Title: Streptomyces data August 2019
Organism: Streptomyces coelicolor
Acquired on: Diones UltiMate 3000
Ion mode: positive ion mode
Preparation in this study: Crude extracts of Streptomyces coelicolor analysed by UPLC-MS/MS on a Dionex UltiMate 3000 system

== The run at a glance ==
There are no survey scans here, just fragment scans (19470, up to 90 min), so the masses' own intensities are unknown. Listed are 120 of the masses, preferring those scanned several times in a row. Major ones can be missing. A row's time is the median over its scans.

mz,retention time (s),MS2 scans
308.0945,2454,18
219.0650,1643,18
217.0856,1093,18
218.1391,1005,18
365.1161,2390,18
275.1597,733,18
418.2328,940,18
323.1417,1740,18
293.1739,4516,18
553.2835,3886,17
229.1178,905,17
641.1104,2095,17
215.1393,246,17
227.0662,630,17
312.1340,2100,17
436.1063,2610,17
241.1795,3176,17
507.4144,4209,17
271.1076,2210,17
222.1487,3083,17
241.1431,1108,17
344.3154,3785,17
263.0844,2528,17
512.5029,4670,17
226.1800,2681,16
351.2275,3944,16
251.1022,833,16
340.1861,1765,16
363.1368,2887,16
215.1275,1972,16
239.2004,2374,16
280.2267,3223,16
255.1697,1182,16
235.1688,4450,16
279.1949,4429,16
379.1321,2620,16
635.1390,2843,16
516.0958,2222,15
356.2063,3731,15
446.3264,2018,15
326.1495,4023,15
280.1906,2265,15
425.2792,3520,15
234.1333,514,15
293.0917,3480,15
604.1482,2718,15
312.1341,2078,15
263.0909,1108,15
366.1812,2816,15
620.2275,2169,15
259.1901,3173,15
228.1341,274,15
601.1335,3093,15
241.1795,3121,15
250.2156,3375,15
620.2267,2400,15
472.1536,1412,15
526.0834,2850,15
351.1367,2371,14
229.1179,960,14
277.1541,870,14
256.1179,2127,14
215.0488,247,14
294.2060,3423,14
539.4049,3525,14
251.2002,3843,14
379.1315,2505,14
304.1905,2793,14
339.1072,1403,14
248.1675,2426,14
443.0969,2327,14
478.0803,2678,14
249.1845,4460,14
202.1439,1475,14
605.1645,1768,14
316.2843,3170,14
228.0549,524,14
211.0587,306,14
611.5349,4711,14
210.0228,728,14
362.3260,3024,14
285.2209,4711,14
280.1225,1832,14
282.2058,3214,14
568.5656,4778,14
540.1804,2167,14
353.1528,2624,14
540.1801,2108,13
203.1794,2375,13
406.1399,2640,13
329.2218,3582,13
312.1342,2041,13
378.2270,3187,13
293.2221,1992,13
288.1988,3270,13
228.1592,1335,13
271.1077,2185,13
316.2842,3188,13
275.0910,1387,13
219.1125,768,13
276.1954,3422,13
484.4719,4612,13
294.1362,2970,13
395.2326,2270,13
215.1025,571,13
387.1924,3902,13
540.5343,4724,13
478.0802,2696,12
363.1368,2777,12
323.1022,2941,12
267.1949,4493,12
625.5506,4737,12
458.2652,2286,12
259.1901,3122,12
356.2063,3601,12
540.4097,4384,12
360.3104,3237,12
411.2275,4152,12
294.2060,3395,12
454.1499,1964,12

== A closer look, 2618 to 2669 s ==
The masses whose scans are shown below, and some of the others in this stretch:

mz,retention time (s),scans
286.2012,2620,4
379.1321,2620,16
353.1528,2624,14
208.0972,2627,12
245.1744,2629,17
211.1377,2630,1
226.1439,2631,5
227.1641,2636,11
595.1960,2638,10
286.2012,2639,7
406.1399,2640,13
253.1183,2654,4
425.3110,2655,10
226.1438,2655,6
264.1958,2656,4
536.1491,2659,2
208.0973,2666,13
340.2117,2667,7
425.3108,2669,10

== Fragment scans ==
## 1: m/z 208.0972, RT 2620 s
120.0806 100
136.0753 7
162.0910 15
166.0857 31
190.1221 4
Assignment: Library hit: N-acetylphenylalanine; C11H13NO3; [M+H]+; CC(=O)NC(Cc1ccccc1)C(=O)O. Regioisomers cannot be ruled out by MS2.
Peak assignments: 120.0806 C8H10N+ phenylalanine immonium | 162.0910 C10H12NO+ loss of CH2O2 | 166.0857 C9H12NO2+ loss of C2H2O

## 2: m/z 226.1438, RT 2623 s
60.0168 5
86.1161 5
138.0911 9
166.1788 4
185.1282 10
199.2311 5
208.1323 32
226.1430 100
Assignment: C12H20NO3+; most likely C12H19NO3 as [M+H]+. No structure assigned. A better scan would help confirm this.
Peak assignments: 138.0911 C8H12NO+ loss of C4H8O2 | 208.1323 C12H18NO2+ loss of H2O | 226.1430 C12H20NO3+ (precursor)

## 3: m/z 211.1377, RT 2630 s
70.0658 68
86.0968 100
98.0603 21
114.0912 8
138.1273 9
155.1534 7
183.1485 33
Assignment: Fragments with one fitting formula: 138.1273 C9H16N+.

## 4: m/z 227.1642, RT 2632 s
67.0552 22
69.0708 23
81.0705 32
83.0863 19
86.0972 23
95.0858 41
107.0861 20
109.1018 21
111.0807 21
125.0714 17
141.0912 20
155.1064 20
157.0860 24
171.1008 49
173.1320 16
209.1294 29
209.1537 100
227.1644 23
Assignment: Level 4: C13H23O3+.
Peak assignments: 69.0708 C5H9+ | 81.0705 C6H9+ | 83.0863 C6H11+ | 95.0858 C7H11+ | 107.0861 C8H11+ | 109.1018 C8H13+ | 111.0807 C7H11O+ | 141.0912 C8H13O2+ loss of C5H10O | 155.1064 C9H15O2+ loss of C4H8O | 157.0860 C8H13O3+ loss of C5H10 | 171.1008 C9H15O3+ loss of C4H8 | 173.1320 C13H17+ loss of 3 H2O | 209.1537 C13H21O2+ loss of H2O | 227.1644 C13H23O3+ (precursor)

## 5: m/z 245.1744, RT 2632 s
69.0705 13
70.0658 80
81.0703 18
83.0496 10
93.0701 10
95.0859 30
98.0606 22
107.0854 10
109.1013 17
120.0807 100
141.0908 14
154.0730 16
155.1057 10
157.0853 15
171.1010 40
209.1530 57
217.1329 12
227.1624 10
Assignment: Neutral losses: 2 H2O to 209.1530. Fragments with one fitting formula: 120.0807 C8H10N+, 109.1013 C8H13+, 95.0859 C7H11+, 83.0496 C5H7O+, 81.0703 C6H9+, 70.0658 C4H8N+, 69.0705 C5H9+.

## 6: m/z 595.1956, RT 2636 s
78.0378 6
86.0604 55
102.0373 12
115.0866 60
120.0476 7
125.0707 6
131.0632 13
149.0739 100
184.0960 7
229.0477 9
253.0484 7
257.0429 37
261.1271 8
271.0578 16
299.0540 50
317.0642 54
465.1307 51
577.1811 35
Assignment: C27H35N2O11S+; most likely C27H34N2O11S as [M+H]+. No structure assigned.
Peak assignments: 78.0378 C2H8NS+ | 86.0604 C4H8NO+ | 102.0373 C4H8NS+ | 115.0866 C5H11N2O+ | 120.0476 C4H10NOS+ | 125.0707 C6H9N2O+ | 131.0632 C5H11N2S+ | 149.0739 C5H13N2OS+ | 184.0960 C9H14NO3+ | 577.1811 C27H33N2O10S+ loss of H2O

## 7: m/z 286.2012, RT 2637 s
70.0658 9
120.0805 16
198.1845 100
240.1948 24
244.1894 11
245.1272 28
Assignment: Ion formula probably C15H28NO4+.
Peak assignments: 70.0658 C4H8N+ | 120.0805 C8H10N+ | 198.1845 C12H24NO+ loss of C3H4O3 | 240.1948 C14H26NO2+ loss of CH2O2 | 244.1894 C13H26NO3+ loss of C2H2O

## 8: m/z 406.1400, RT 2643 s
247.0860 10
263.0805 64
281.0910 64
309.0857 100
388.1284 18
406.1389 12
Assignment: C22H20N3O5+; most likely C22H19N3O5 as [M+H]+. No structure assigned.
Chance of each structure for C22H19N3O5 [M+H]+: O=C(O)C1CCCN1C(=O)c1cc2c([nH]c3ccccc32)c(-c2ccc(CO)o2)n1 (in silico): 0.21 | other: 0.79
Peak assignments: 247.0860 C16H11N2O+ | 263.0805 C16H11N2O2+ | 281.0910 C16H13N2O3+ | 309.0857 C17H13N2O4+ loss of C5H7NO | 388.1284 C22H18N3O4+ loss of H2O | 406.1389 C22H20N3O5+ (precursor)

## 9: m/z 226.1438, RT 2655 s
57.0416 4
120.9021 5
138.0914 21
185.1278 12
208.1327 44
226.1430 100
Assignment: C12H20NO3+; most likely C12H19NO3 as [M+H]+. No structure assigned.
Peak assignments: 138.0914 C8H12NO+ loss of C4H8O2 | 208.1327 C12H18NO2+ loss of H2O | 226.1430 C12H20NO3+ (precursor)

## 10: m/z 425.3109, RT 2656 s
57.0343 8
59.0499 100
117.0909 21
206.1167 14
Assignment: PPG (7), CC(O)COC(C)COC(C)COC(C)COC(C)COC(C)COC(C)CO; C21H44O8, [M+H]+. No standard was run.
Chance of each structure for C21H44O8 [M+H]+: PPG (7), CC(O)COC(C)COC(C)COC(C)COC(C)COC(C)COC(C)CO: 0.95 | other: 0.05
Peak assignments: 57.0343 C3H5O+ | 59.0499 C3H7O+ | 117.0909 C6H13O2+

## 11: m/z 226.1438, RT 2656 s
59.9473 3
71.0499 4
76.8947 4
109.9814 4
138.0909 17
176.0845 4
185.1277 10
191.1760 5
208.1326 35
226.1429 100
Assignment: C12H20NO3+; most likely C12H19NO3 as [M+H]+. No structure assigned. A better scan would help confirm this.
Peak assignments: 71.0499 C4H7O+ | 138.0909 C8H12NO+ loss of C4H8O2 | 208.1326 C12H18NO2+ loss of H2O | 226.1429 C12H20NO3+ (precursor)

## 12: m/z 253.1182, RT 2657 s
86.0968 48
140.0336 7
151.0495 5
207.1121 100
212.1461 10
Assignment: C12H17N2O4+; most likely C12H16N2O4 as [M+H]+. No structure assigned. Class: Carboxylic acids and derivatives.
Chance of each structure for C12H16N2O4 [M+H]+: CCC(C)C(NC(=O)c1ncccc1O)C(=O)O: 0.16 | other: 0.84
Peak assignments: 86.0968 C5H12N+ | 140.0336 C6H6NO3+ | 151.0495 C7H7N2O2+ | 207.1121 C11H15N2O2+ loss of CH2O2

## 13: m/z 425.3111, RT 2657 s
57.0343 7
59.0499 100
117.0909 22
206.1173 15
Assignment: PPG (7), CC(O)COC(C)COC(C)COC(C)COC(C)COC(C)COC(C)CO; C21H44O8, [M+H]+. No standard was run.
Chance of each structure for C21H44O8 [M+H]+: PPG (7), CC(O)COC(C)COC(C)COC(C)COC(C)COC(C)COC(C)CO: 0.96 | other: 0.04
Peak assignments: 57.0343 C3H5O+ | 59.0499 C3H7O+ | 117.0909 C6H13O2+

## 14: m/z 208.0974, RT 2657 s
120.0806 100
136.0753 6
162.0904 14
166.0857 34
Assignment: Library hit: N-acetylphenylalanine; C11H13NO3; [M+H]+; CC(=O)NC(Cc1ccccc1)C(=O)O.
Peak assignments: 120.0806 C8H10N+ phenylalanine immonium | 162.0904 C10H12NO+ loss of CH2O2 | 166.0857 C9H12NO2+ loss of C2H2O

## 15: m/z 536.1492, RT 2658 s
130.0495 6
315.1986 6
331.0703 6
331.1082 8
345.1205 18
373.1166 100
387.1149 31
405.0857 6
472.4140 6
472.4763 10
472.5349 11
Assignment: Ion formula probably C27H26N3O7S+.
Peak assignments: 130.0495 C5H8NO3+ | 331.0703 C19H11N2O4+ | 345.1205 C21H17N2O3+ | 373.1166 C22H17N2O4+ | 387.1149 C23H19N2O2S+ | 405.0857 C25H13N2O4+

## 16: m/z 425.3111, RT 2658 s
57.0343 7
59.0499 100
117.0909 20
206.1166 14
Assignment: PPG (7), CC(O)COC(C)COC(C)COC(C)COC(C)COC(C)COC(C)CO; C21H44O8, [M+H]+. No standard was run.
Chance of each structure for C21H44O8 [M+H]+: PPG (7), CC(O)COC(C)COC(C)COC(C)COC(C)COC(C)COC(C)CO: 0.95 | other: 0.05
Peak assignments: 57.0343 C3H5O+ | 59.0499 C3H7O+ | 117.0909 C6H13O2+

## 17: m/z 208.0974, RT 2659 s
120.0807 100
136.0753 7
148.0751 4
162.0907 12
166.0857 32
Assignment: [M+H]+, C11H13NO3, CC(=O)NC(Cc1ccccc1)C(=O)O, N-acetylphenylalanine [level 2].
Peak assignments: 120.0807 C8H10N+ phenylalanine immonium | 162.0907 C10H12NO+ loss of CH2O2 | 166.0857 C9H12NO2+ loss of C2H2O

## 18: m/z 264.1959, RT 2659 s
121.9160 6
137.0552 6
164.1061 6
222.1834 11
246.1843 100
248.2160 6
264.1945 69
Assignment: C16H26NO2+; most likely C16H25NO2 as [M+H]+. No structure assigned.
Chance of each structure for C16H25NO2 [M+H]+: Fawcettimine, CC1CC2CC(=O)C3CCCN4CCCC23C4(O)C1: 0.31 | Lycodoline, CC1CC2CC(=O)C3CCCN4CCCC2(O)C34C1: 0.15 | Annofoline, CC1CC23C4CCCN2CCCC3C(CC4O)C1=O: 0.06 | other: 0.48
Peak assignments: 164.1061 C10H14NO+ | 222.1834 C14H24NO+ loss of C2H2O | 246.1843 C16H24NO+ loss of H2O | 264.1945 C16H26NO2+ (precursor)

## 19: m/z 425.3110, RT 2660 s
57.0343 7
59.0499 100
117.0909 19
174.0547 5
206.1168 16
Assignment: PPG (7), CC(O)COC(C)COC(C)COC(C)COC(C)COC(C)COC(C)CO; C21H44O8, [M+H]+. No standard was run.
Chance of each structure for C21H44O8 [M+H]+: PPG (7), CC(O)COC(C)COC(C)COC(C)COC(C)COC(C)COC(C)CO: 0.95 | other: 0.05
Peak assignments: 57.0343 C3H5O+ | 59.0499 C3H7O+ | 117.0909 C6H13O2+

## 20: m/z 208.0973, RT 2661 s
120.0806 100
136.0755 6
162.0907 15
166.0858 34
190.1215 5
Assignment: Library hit: N-acetylphenylalanine; C11H13NO3; [M+H]+; CC(=O)NC(Cc1ccccc1)C(=O)O.
Peak assignments: 120.0806 C8H10N+ phenylalanine immonium | 162.0907 C10H12NO+ loss of CH2O2 | 166.0858 C9H12NO2+ loss of C2H2O

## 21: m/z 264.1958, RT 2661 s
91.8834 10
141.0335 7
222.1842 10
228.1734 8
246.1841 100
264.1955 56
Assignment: C16H26NO2+; most likely C16H25NO2 as [M+H]+. No structure assigned.
Chance of each structure for C16H25NO2 [M+H]+: Fawcettimine, CC1CC2CC(=O)C3CCCN4CCCC23C4(O)C1: 0.28 | Lycodoline, CC1CC2CC(=O)C3CCCN4CCCC2(O)C34C1: 0.11 | CC1CC2CC(O)C3=CCCN4CCCC32C4(O)C1: 0.06 | other: 0.55
Peak assignments: 222.1842 C14H24NO+ loss of C2H2O | 228.1734 C16H22N+ loss of 2 H2O | 246.1841 C16H24NO+ loss of H2O | 264.1955 C16H26NO2+ (precursor)

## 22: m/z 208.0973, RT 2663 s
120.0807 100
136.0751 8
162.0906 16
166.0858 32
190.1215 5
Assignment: N-acetylphenylalanine, C11H13NO3, [M+H]+, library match (level 2). SMILES CC(=O)NC(Cc1ccccc1)C(=O)O.
Peak assignments: 120.0807 C8H10N+ phenylalanine immonium | 162.0906 C10H12NO+ loss of CH2O2 | 166.0858 C9H12NO2+ loss of C2H2O

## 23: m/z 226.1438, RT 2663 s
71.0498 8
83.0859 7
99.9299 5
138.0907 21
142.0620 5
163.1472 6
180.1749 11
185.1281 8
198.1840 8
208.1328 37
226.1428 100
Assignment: C12H20NO3+; most likely C12H19NO3 as [M+H]+. No structure assigned.
Peak assignments: 71.0498 C4H7O+ | 83.0859 C6H11+ | 138.0907 C8H12NO+ loss of C4H8O2 | 208.1328 C12H18NO2+ loss of H2O | 226.1428 C12H20NO3+ (precursor)

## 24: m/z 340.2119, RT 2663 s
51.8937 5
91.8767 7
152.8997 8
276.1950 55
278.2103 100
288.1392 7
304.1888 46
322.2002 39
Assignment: C18H30NO5+; most likely C18H29NO5 as [M+H]+. No structure assigned.
Peak assignments: 276.1950 C17H26NO2+ loss of CH2O2 + H2O | 278.2103 C17H28NO2+ loss of CH2O3 | 304.1888 C18H26NO3+ loss of 2 H2O | 322.2002 C18H28NO4+ loss of H2O

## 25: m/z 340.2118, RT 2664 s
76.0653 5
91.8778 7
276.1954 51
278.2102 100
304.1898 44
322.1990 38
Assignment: The ion is C18H30NO5+.
Peak assignments: 276.1954 C17H26NO2+ loss of CH2O2 + H2O | 278.2102 C17H28NO2+ loss of CH2O3 | 304.1898 C18H26NO3+ loss of 2 H2O | 322.1990 C18H28NO4+ loss of H2O

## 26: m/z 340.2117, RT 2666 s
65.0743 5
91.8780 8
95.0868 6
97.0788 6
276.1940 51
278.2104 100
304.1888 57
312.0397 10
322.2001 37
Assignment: C18H30NO5+; most likely C18H29NO5 as [M+H]+. No structure assigned.
Peak assignments: 276.1940 C17H26NO2+ loss of CH2O2 + H2O | 278.2104 C17H28NO2+ loss of CH2O3 | 304.1888 C18H26NO3+ loss of 2 H2O | 322.2001 C18H28NO4+ loss of H2O

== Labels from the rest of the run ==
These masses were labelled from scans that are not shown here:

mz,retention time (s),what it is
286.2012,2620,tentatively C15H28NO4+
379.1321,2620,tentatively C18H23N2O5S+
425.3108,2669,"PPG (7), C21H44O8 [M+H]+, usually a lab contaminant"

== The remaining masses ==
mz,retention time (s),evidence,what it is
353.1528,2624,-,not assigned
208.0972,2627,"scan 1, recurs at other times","putatively N-acetylphenylalanine, C11H13NO3 [M+H]+ (perhaps background, or a peak's tail)"
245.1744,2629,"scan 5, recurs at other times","not assigned (perhaps background, or a peak's tail)"
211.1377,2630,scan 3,not assigned
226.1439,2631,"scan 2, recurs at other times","probably C12H19NO3 [M+H]+ (perhaps background, or a peak's tail)"
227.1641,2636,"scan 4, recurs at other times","C13H23O3+ (perhaps background, or a peak's tail)"
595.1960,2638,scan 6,probably C27H34N2O11S [M+H]+
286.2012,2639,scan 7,tentatively C15H28NO4+
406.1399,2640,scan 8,probably C22H19N3O5 [M+H]+
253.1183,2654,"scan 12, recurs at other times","probably C12H16N2O4 [M+H]+ (perhaps background, or a peak's tail)"
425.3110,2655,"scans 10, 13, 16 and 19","PPG (7), C21H44O8 [M+H]+, usually a lab contaminant"
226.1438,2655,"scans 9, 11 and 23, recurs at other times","probably C12H19NO3 [M+H]+ (perhaps background, or a peak's tail)"
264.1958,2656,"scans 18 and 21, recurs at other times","probably C16H25NO2 [M+H]+ (perhaps background, or a peak's tail)"
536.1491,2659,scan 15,tentatively C27H26N3O7S+
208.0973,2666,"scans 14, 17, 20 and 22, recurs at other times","putatively N-acetylphenylalanine, C11H13NO3 [M+H]+ (perhaps background, or a peak's tail)"
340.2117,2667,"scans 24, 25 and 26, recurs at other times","probably C18H29NO5 [M+H]+ (perhaps background, or a peak's tail)"